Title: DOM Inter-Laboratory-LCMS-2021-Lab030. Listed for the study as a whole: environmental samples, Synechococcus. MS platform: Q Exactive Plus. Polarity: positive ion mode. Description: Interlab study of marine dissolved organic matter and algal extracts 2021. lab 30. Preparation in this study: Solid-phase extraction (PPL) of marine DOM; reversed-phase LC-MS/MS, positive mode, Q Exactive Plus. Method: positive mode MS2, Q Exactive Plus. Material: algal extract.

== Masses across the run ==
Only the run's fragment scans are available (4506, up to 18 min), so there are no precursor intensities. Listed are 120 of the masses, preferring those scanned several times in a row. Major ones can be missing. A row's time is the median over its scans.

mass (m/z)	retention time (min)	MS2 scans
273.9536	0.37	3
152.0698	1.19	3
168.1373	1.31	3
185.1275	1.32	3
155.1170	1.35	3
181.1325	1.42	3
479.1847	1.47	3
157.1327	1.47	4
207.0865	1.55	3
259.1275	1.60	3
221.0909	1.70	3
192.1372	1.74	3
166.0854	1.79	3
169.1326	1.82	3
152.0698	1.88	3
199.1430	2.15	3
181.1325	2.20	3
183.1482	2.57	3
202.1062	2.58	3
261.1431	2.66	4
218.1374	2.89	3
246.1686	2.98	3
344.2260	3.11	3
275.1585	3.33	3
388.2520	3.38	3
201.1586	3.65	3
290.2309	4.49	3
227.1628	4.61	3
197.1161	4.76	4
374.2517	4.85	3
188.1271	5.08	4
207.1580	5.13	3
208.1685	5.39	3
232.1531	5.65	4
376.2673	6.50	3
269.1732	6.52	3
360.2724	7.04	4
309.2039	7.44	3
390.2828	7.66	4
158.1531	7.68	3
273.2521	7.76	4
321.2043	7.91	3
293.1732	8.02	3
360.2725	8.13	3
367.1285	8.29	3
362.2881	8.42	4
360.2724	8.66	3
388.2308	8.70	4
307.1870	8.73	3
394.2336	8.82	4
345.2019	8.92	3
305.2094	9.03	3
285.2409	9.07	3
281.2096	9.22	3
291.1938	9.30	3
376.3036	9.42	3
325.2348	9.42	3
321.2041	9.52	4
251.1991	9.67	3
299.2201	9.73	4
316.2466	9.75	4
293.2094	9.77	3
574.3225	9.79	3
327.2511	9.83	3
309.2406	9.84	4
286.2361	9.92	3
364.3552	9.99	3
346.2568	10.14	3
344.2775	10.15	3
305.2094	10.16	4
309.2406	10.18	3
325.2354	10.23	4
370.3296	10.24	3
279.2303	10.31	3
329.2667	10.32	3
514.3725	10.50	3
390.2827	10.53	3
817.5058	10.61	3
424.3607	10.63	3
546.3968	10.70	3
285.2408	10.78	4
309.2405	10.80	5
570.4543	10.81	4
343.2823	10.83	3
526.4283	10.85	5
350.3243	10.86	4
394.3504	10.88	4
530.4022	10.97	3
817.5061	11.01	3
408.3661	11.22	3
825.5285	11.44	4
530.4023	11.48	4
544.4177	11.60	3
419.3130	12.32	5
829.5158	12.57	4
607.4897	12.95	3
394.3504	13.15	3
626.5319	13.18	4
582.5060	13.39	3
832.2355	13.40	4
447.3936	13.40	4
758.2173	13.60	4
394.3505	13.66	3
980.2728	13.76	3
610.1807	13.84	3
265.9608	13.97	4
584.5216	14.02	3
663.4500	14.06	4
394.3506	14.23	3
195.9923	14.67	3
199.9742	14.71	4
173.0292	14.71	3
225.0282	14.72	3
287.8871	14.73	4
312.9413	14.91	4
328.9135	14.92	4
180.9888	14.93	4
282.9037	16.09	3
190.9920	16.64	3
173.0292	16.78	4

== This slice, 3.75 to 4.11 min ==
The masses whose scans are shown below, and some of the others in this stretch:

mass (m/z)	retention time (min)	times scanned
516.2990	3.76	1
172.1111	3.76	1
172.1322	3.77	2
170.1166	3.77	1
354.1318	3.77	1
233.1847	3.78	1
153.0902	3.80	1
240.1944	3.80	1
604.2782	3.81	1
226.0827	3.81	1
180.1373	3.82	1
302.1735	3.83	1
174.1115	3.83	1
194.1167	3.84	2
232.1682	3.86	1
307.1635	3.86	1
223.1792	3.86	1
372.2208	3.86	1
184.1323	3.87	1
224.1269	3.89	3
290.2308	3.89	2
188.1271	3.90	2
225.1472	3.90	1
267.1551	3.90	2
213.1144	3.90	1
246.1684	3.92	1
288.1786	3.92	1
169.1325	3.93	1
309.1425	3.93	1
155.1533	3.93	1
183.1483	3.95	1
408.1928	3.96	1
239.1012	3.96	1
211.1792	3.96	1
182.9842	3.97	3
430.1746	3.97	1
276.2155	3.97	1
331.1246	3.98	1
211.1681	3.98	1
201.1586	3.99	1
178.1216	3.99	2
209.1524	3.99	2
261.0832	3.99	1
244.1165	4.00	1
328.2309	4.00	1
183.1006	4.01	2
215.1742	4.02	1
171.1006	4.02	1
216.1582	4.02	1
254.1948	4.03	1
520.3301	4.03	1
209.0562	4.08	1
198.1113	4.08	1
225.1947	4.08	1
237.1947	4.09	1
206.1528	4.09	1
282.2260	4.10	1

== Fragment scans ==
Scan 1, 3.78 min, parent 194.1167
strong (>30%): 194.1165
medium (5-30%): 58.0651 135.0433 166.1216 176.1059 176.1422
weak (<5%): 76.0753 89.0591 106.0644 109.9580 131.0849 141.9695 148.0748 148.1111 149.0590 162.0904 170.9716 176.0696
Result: Likely formula C11H15NO2 ([M+H]+, ion C11H16NO2+). Confidence 0.85.
Annotated peaks:
58.0651 C3H8N+ (loss of C8H8O2)
131.0849 C10H11+ (loss of CH5NO2)
135.0433 C8H7O2+ (loss of C3H9N)
148.0748 C9H10NO+ (loss of C2H6O)
148.1111 C10H14N+ (loss of CH2O2)
149.0590 C9H9O2+ (loss of C2H7N)
162.0904 C10H12NO+ (loss of CH4O)
166.1216 C10H16NO+ (loss of CO)
176.1059 C11H14NO+ (loss of H2O)
194.1165 C11H16NO2+ precursor
Possible structures for C11H15NO2 [M+H]+ (probability):
Methedrone, CNC(C)C(=O)c1ccc(OC)cc1 12%
not listed 88%

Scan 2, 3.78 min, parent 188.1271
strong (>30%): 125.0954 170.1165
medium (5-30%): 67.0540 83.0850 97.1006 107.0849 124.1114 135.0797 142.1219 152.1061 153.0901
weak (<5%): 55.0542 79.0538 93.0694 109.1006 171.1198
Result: Likely formula C9H17NO3 ([M+H]+, ion C9H18NO3+). Confidence 0.98. Class: Fatty Acyls.
Annotated peaks:
55.0542 C4H7+ (loss of C5H11NO3)
67.0540 C5H7+ (loss of C4H11NO3)
79.0538 C6H7+
83.0850 C6H11+ (loss of C3H7NO3)
93.0694 C7H9+
97.1006 C7H13+ (loss of C2H5NO3)
107.0849 C8H11+
124.1114 C8H14N+ (loss of CH2O2 + H2O)
125.0954 C8H13O+ (loss of CH5NO2)
135.0797 C9H11O+ (loss of 2 H2O + NH3)
142.1219 C8H16NO+ (loss of CH2O2)
152.1061 C9H14NO+ (loss of 2 H2O)
153.0901 C9H13O2+ (loss of H2O + NH3)
170.1165 C9H16NO2+ (loss of H2O)
Possible structures for C9H17NO3 [M+H]+ (probability):
9-amino-9-oxononanoic acid, NC(=O)CCCCCCCC(=O)O 33%
8-amino-7-oxononanoic acid, CC(N)C(=O)CCCCCC(=O)O 7%
8-amino-2-methyl-8-oxooctanoic acid, CC(CCCCCC(N)=O)C(=O)O 5%
not listed 55%

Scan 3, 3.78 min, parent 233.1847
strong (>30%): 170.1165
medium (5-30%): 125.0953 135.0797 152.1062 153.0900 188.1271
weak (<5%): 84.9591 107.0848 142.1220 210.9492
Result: Likely formula C11H21NO3 ([M+NH4]+, ion C11H25N2O3+). Confidence 0.87.
Annotated peaks:
107.0848 C8H11+
125.0953 C8H13O+
142.1220 C8H16NO+ (loss of C3H9NO2)
152.1062 C9H14NO+
170.1165 C9H16NO2+
188.1271 C9H18NO3+ (loss of C2H7N)
Possible structures for C11H21NO3 [M+NH4]+ (probability):
ethyl 9-amino-9-oxononanoate, CCOC(=O)CCCCCCCC(N)=O 41%
CN(C)C(=O)CCCCCCCC(=O)O (in silico) 3%
not listed 56%

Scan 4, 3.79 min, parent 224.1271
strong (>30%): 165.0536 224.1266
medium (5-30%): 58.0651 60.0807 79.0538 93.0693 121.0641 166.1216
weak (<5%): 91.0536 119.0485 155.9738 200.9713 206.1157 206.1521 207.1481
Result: The ion is C12H18NO3+. Confidence 1.00.
Annotated peaks:
58.0651 C3H8N+ (loss of C9H10O3)
60.0807 C3H10N+ (loss of C9H8O3)
79.0538 C6H7+ (loss of C6H11NO3)
91.0536 C7H7+ (loss of C5H11NO3)
93.0693 C7H9+ (loss of C5H9NO3)
121.0641 C8H9O+ (loss of C4H9NO2)
165.0536 C9H9O3+ (loss of C3H9N)
166.1216 C10H16NO+ (loss of C2H2O2)
206.1157 C12H16NO2+ (loss of H2O)
224.1266 C12H18NO3+ precursor

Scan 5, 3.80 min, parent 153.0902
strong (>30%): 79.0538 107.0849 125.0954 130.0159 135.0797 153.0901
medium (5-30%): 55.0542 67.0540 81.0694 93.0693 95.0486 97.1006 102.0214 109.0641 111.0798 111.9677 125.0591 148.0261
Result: The ion is C9H13O2+. May be an in-source fragment. Confidence 1.00.
Annotated peaks:
55.0542 C4H7+ (loss of C5H6O2)
67.0540 C5H7+ (loss of C4H6O2)
79.0538 C6H7+ (loss of C3H6O2)
81.0694 C6H9+ (loss of C3H4O2)
93.0693 C7H9+ (loss of C2H4O2)
95.0486 C6H7O+ (loss of C3H6O)
97.1006 C7H13+ (loss of C2O2)
107.0849 C8H11+ (loss of CH2O2)
109.0641 C7H9O+ (loss of C2H4O)
111.0798 C7H11O+ (loss of C2H2O)
125.0591 C7H9O2+ (loss of C2H4)
125.0954 C8H13O+ (loss of CO)
135.0797 C9H11O+ (loss of H2O)
153.0901 C9H13O2+ precursor

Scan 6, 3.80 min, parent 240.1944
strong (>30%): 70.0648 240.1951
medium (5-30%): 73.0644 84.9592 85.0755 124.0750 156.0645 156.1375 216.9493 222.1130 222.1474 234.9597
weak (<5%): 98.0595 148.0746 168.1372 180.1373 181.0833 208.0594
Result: Best ion formula, uncertain: C14H26NO2+. Confidence 0.53.
Annotated peaks:
70.0648 C4H8N+ (loss of C10H18O2)
73.0644 C4H9O+ (loss of C10H17NO)
124.0750 C7H10NO+ (loss of C7H16O)
156.1375 C9H18NO+ (loss of C5H8O)
168.1372 C10H18NO+ (loss of C4H8O)
180.1373 C11H18NO+ (loss of C3H8O)
240.1951 C14H26NO2+ precursor

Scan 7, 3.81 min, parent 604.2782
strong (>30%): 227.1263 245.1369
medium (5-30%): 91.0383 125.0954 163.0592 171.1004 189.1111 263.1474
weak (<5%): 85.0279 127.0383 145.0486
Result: Likely formula C24H42O16 ([M+NH4]+, ion C24H46NO16+). Confidence 0.99.
Annotated peaks:
85.0279 C4H5O2+
91.0383 C3H7O3+
125.0954 C8H13O+
145.0486 C6H9O4+
163.0592 C6H11O5+
171.1004 C9H15O3+
189.1111 C9H17O4+
227.1263 C12H19O4+
245.1369 C12H21O5+
263.1474 C12H23O6+

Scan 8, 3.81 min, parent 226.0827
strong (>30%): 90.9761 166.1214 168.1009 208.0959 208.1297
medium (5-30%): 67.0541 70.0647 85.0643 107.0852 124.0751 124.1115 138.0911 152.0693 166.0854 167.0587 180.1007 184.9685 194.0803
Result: The ion is C9H17KNO3+. Another ion of the same compound would help confirm this.

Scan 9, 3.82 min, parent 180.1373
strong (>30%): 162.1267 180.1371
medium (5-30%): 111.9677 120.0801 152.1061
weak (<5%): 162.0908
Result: The ion is C11H18NO+. Confidence 1.00.
Annotated peaks:
120.0801 C8H10N+ (loss of C3H8O)
152.1061 C9H14NO+ (loss of C2H4)
162.1267 C11H16N+ (loss of H2O)
180.1371 C11H18NO+ precursor

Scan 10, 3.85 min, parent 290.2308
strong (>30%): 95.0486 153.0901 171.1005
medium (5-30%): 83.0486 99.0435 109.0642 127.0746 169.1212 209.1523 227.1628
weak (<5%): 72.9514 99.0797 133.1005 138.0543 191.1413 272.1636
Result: Best ion formula, uncertain: C15H32NO4+. Confidence 0.65.
Annotated peaks:
83.0486 C5H7O+
95.0486 C6H7O+
99.0435 C5H7O2+
99.0797 C6H11O+ (loss of C9H21NO3)
109.0642 C7H9O+
127.0746 C7H11O2+
153.0901 C9H13O2+
209.1523 C13H21O2+
227.1628 C13H23O3+

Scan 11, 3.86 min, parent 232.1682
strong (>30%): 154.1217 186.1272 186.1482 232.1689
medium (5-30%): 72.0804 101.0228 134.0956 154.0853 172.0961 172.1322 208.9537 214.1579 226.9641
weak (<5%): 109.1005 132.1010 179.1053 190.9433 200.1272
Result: Likely formula C15H21NO ([M+H]+, ion C15H22NO+). Confidence 0.83.
Annotated peaks:
72.0804 C4H10N+ (loss of C11H12O)
109.1005 C8H13+ (loss of C7H9NO)
134.0956 C9H12N+ (loss of C6H10O)
154.1217 C9H16NO+ (loss of C6H6)
186.1272 C13H16N+ (loss of C2H6O)
214.1579 C15H20N+ (loss of H2O)
232.1689 C15H22NO+ precursor

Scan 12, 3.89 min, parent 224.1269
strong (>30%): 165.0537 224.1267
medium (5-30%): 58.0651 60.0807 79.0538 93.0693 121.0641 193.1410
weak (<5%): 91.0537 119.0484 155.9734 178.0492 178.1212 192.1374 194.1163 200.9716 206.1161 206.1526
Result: The ion is C12H18NO3+. Confidence 1.00.
Annotated peaks:
58.0651 C3H8N+ (loss of C9H10O3)
60.0807 C3H10N+ (loss of C9H8O3)
79.0538 C6H7+ (loss of C6H11NO3)
91.0537 C7H7+ (loss of C5H11NO3)
93.0693 C7H9+ (loss of C5H9NO3)
119.0484 C8H7O+ (loss of C4H11NO2)
121.0641 C8H9O+ (loss of C4H9NO2)
165.0537 C9H9O3+ (loss of C3H9N)
178.1212 C11H16NO+ (loss of CH2O2)
206.1161 C12H16NO2+ (loss of H2O)
224.1267 C12H18NO3+ precursor

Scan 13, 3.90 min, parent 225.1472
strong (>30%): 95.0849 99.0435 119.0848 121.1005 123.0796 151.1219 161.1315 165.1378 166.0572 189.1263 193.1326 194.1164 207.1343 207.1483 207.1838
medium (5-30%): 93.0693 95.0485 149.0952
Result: The ion is C13H21O3+.

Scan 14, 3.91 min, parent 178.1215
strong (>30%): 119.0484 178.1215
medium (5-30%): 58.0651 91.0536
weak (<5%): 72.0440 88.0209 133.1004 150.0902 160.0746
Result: The ion is C11H16NO+. Confidence 1.00.
Annotated peaks:
58.0651 C3H8N+ (loss of C8H8O)
72.0440 C3H6NO+ (loss of C8H10)
91.0536 C7H7+ (loss of C4H9NO)
119.0484 C8H7O+ (loss of C3H9N)
150.0902 C9H12NO+ (loss of C2H4)
178.1215 C11H16NO+ precursor
Possible structures for C11H16NO [M]+ (probability):
(3-formylphenyl)methyl-trimethylazanium, C[N+](C)(C)Cc1cccc(C=O)c1 17%
(2-formylphenyl)methyl-trimethylazanium, C[N+](C)(C)Cc1ccccc1C=O 17%
trimethyl(phenacyl)azanium, C[N+](C)(C)CC(=O)c1ccccc1 16%
(4-formylphenyl)methyl-trimethylazanium, C[N+](C)(C)Cc1ccc(C=O)cc1 4%
not listed 46%

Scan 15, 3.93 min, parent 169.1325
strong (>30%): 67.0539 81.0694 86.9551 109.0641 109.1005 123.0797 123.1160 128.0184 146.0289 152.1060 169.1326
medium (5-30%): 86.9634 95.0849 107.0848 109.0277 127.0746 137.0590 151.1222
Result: Likely formula C9H16N2O ([M+H]+, ion C9H17N2O+). Confidence 0.76.
Annotated peaks:
67.0539 C5H7+ (loss of C4H10N2O)
81.0694 C6H9+ (loss of C3H8N2O)
95.0849 C7H11+ (loss of C2H6N2O)
107.0848 C8H11+ (loss of CH6N2O)
109.0641 C7H9O+ (loss of C2H8N2)
109.1005 C8H13+ (loss of CH4N2O)
123.0797 C8H11O+ (loss of CH6N2)
151.1222 C9H15N2+ (loss of H2O)
152.1060 C9H14NO+ (loss of NH3)
169.1326 C9H17N2O+ precursor

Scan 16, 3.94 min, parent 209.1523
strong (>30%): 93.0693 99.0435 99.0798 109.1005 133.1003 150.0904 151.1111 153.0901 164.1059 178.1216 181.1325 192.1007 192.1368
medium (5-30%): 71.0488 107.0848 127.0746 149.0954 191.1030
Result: Mass differences fit C4H8 to 153.0901. Small ions: 164.1059 C10H14NO+, 153.0901 C9H13O2+, 151.1111 C10H15O+, 150.0904 C9H12NO+, 149.0954 C10H13O+, 133.1003 C10H13+, 127.0746 C7H11O2+, 109.1005 C8H13+, 107.0848 C8H11+, 99.0798 C6H11O+, 99.0435 C5H7O2+, 93.0693 C7H9+, 71.0488 C4H7O+.

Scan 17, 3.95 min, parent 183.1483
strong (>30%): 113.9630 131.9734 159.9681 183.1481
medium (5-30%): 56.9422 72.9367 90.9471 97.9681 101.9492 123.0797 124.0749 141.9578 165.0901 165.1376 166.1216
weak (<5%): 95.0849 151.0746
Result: Likely inorganic or metal-containing ion. Confidence 0.80.

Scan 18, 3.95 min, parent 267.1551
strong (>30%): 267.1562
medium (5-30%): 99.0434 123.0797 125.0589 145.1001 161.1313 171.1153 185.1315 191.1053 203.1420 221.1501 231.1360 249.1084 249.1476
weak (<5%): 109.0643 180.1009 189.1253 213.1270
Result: Mass differences fit CH2O2 to 221.1501. Small ions: 99.0434 C5H7O2+.

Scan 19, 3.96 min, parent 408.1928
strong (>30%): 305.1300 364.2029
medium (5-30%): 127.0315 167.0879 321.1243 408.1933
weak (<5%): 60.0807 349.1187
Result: Best ion formula, uncertain: C20H30N3O4S+. Confidence 0.85.
Annotated peaks:
60.0807 C3H10N+
127.0315 C5H7N2S+
167.0879 C10H15S+
305.1300 C16H21N2O2S+ (loss of C4H9NO2)
321.1243 C16H21N2O3S+ (loss of C4H9NO)
364.2029 C19H30N3O2S+ (loss of CO2)
408.1933 C20H30N3O4S+ precursor

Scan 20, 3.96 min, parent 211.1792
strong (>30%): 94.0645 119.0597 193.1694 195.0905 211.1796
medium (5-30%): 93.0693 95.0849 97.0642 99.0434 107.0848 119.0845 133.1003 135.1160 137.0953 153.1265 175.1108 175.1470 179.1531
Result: Likely formula C12H22N2O ([M+H]+, ion C12H23N2O+). This scan alone may not settle the call. Confidence 0.73.
Annotated peaks:
93.0693 C7H9+ (loss of C5H14N2O)
94.0645 C6H8N+ (loss of C6H15NO)
95.0849 C7H11+ (loss of C5H12N2O)
97.0642 C6H9O+ (loss of C6H14N2)
107.0848 C8H11+ (loss of C4H12N2O)
119.0845 C9H11+
133.1003 C10H13+
135.1160 C10H15+ (loss of C2H8N2O)
137.0953 C9H13O+ (loss of C3H10N2)
153.1265 C10H17O+ (loss of C2H6N2)
179.1531 C11H19N2+ (loss of CH4O)
193.1694 C12H21N2+ (loss of H2O)
211.1796 C12H23N2O+ precursor

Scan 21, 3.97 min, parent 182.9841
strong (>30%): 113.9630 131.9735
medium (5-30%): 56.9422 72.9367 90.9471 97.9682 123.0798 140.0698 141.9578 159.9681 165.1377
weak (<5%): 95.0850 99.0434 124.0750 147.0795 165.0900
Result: Likely inorganic or metal-containing ion. Confidence 0.80.

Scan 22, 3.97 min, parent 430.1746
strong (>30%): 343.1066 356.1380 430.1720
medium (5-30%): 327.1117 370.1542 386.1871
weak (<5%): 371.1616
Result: Best ion formula, uncertain: C20H29N3NaO4S+. Another ion of the same compound would help confirm this. Confidence 0.83.
Annotated peaks:
327.1117 C16H20N2NaO2S+ (loss of C4H9NO2)
343.1066 C16H20N2NaO3S+ (loss of C4H9NO)
356.1380 C17H23N3NaO2S+ (loss of C3H6O2)
370.1542 C18H25N3NaO2S+ (loss of C2H4O2)
430.1720 C20H29N3NaO4S+ precursor

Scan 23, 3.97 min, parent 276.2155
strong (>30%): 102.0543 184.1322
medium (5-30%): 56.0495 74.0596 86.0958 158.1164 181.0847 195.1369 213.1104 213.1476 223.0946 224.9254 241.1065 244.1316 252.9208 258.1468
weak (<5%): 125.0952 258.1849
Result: Best ion formula, uncertain: C14H30NO4+. This spectrum alone may not be enough to confirm it. Confidence 0.62.
Annotated peaks:
56.0495 C3H6N+
74.0596 C3H8NO+
86.0958 C5H12N+ (loss of C9H18O4)
102.0543 C4H8NO2+ (loss of C10H22O2)
125.0952 C8H13O+
158.1164 C8H16NO2+ (loss of C6H14O2)
195.1369 C12H19O2+
213.1476 C12H21O3+

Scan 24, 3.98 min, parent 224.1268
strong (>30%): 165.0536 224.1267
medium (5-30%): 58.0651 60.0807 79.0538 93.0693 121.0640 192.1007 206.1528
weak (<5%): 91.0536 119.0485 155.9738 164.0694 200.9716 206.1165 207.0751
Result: The ion is C12H18NO3+. Confidence 1.00.
Annotated peaks:
58.0651 C3H8N+ (loss of C9H10O3)
60.0807 C3H10N+ (loss of C9H8O3)
79.0538 C6H7+ (loss of C6H11NO3)
93.0693 C7H9+ (loss of C5H9NO3)
119.0485 C8H7O+ (loss of C4H11NO2)
121.0640 C8H9O+ (loss of C4H9NO2)
164.0694 C9H10NO2+ (loss of C3H8O)
165.0536 C9H9O3+ (loss of C3H9N)
192.1007 C11H14NO2+ (loss of CH4O)
206.1165 C12H16NO2+ (loss of H2O)
224.1267 C12H18NO3+ precursor

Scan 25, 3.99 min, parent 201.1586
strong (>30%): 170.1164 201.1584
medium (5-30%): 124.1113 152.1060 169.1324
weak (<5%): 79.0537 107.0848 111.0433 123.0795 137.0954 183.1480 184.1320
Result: The ion is C10H21N2O2+. Confidence 0.99.
Annotated peaks:
79.0537 C6H7+
107.0848 C8H11+
124.1113 C8H14N+ (loss of C2H7NO2)
152.1060 C9H14NO+
169.1324 C9H17N2O+ (loss of CH4O)
170.1164 C9H16NO2+ (loss of CH5N)
201.1584 C10H21N2O2+ precursor

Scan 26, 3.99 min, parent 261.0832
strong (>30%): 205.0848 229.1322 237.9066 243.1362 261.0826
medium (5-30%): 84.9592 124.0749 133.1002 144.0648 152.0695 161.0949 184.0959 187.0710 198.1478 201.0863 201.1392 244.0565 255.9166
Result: The ion is C11H14N2NaO4+. Another ion of the same compound would help confirm this.

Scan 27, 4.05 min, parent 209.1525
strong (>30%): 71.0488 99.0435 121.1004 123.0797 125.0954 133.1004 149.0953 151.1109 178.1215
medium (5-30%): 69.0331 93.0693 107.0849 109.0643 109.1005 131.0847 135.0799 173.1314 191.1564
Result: Likely formula C13H20O2 ([M+H]+, ion C13H21O2+). Confidence 0.77.
Annotated peaks:
69.0331 C4H5O+ (loss of C9H16O)
71.0488 C4H7O+ (loss of C9H14O)
93.0693 C7H9+ (loss of C6H12O2)
99.0435 C5H7O2+ (loss of C8H14)
107.0849 C8H11+ (loss of C5H10O2)
109.0643 C7H9O+ (loss of C6H12O)
109.1005 C8H13+ (loss of C5H8O2)
121.1004 C9H13+ (loss of C4H8O2)
123.0797 C8H11O+ (loss of C5H10O)
125.0954 C8H13O+ (loss of C5H8O)
131.0847 C10H11+
133.1004 C10H13+ (loss of C3H8O2)
135.0799 C9H11O+ (loss of C4H10O)
149.0953 C10H13O+ (loss of C3H8O)
151.1109 C10H15O+ (loss of C3H6O)
173.1314 C13H17+ (loss of 2 H2O)
Possible structures for C13H20O2 [M+H]+ (probability):
CC(=O)C=CC12OC1(C)CCCC2(C)C 22%
3,5,5-trimethyl-4-(3-oxobutyl)cyclohex-2-en-1-one, CC(=O)CCC1C(C)=CC(=O)CC1(C)C 9%
not listed 69%

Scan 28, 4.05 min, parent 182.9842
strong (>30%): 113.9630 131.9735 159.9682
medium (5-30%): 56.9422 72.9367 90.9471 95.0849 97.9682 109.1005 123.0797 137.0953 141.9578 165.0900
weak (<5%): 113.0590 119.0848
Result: Likely inorganic or metal-containing ion. Confidence 0.80.

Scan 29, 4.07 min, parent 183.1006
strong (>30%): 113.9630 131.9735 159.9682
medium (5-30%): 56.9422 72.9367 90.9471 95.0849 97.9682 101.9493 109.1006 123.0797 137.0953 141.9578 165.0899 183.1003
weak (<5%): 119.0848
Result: Likely inorganic or metal-containing ion. Confidence 0.80.

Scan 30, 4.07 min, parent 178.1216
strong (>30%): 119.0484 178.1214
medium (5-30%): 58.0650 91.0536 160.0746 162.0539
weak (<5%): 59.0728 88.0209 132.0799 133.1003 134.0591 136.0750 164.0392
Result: The ion is C11H16NO+. Confidence 1.00.
Annotated peaks:
58.0650 C3H8N+ (loss of C8H8O)
91.0536 C7H7+ (loss of C4H9NO)
119.0484 C8H7O+ (loss of C3H9N)
132.0799 C9H10N+ (loss of C2H6O)
134.0591 C8H8NO+ (loss of C3H8)
178.1214 C11H16NO+ precursor
Possible structures for C11H16NO [M]+ (probability):
(3-formylphenyl)methyl-trimethylazanium, C[N+](C)(C)Cc1cccc(C=O)c1 9%
(2-formylphenyl)methyl-trimethylazanium, C[N+](C)(C)Cc1ccccc1C=O 9%
trimethyl(phenacyl)azanium, C[N+](C)(C)CC(=O)c1ccccc1 9%
(4-formylphenyl)methyl-trimethylazanium, C[N+](C)(C)Cc1ccc(C=O)cc1 4%
not listed 69%

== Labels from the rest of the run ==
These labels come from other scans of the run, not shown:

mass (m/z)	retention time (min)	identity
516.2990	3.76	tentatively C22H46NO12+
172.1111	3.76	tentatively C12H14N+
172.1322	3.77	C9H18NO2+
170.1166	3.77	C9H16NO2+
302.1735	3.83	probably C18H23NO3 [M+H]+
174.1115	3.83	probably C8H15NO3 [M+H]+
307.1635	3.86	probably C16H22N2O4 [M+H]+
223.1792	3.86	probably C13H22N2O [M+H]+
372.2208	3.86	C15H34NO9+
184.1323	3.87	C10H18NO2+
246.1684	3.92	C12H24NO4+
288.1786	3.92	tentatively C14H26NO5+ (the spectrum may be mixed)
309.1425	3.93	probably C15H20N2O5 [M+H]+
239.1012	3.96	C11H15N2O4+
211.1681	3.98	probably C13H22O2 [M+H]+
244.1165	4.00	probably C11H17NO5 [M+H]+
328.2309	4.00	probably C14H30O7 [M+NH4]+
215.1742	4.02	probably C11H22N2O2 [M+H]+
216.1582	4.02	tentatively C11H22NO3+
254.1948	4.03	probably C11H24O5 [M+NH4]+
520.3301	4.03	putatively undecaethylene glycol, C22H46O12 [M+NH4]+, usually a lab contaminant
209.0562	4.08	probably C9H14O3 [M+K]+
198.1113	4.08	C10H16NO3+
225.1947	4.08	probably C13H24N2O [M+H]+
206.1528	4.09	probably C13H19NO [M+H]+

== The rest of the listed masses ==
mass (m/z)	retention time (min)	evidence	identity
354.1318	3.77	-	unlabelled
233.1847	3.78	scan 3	probably C11H21NO3 [M+NH4]+
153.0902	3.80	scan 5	C9H13O2+
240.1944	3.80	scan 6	tentatively C14H26NO2+
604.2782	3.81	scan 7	probably C24H42O16 [M+NH4]+
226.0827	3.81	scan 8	probably C9H17KNO3+
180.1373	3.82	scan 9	C11H18NO+
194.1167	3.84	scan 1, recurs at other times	probably C11H15NO2 [M+H]+ (perhaps background, or a peak's tail)
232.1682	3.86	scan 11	probably C15H21NO [M+H]+
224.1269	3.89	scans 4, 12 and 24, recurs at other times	C12H18NO3+ (perhaps background, or a peak's tail)
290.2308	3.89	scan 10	tentatively C15H32NO4+
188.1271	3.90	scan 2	probably C9H17NO3 [M+H]+
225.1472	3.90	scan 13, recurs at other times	probably C13H21O3+ (perhaps background, or a peak's tail)
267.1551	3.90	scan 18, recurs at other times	unlabelled (perhaps background, or a peak's tail)
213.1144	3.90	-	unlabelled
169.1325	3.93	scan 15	probably C9H16N2O [M+H]+
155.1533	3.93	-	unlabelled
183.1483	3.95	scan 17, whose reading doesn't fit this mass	unlabelled
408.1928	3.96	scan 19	tentatively C20H30N3O4S+
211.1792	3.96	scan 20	probably C12H22N2O [M+H]+
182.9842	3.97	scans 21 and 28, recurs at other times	probably an inorganic or metal-containing ion (perhaps background, or a peak's tail)
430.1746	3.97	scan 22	tentatively C20H29N3NaO4S+
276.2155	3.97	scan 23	tentatively C14H30NO4+
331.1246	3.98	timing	probably [M+Na]+ of the molecule that gives 309.1425 (C15H20N2O5)
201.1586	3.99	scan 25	C10H21N2O2+
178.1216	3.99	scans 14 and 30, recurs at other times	C11H16NO+ (perhaps background, or a peak's tail)
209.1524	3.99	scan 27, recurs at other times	probably C13H20O2 [M+H]+ (perhaps background, or a peak's tail)
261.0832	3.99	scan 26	probably C11H14N2NaO4+
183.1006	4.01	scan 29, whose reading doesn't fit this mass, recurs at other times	unlabelled (perhaps background, or a peak's tail)
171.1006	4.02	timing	probably [M+H]+ of the molecule that gives 209.0562 (C9H14O3)
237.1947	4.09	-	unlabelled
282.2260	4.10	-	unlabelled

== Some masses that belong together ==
- At 3.93 min, 2 masses probably come from one molecule, C15H20N2O5: 309.1425 [M+H]+ and 331.1246 [M+Na]+.
- At 4.08 min, 2 masses probably come from one molecule, C9H14O3: 209.0562 [M+K]+ and 171.1006 [M+H]+.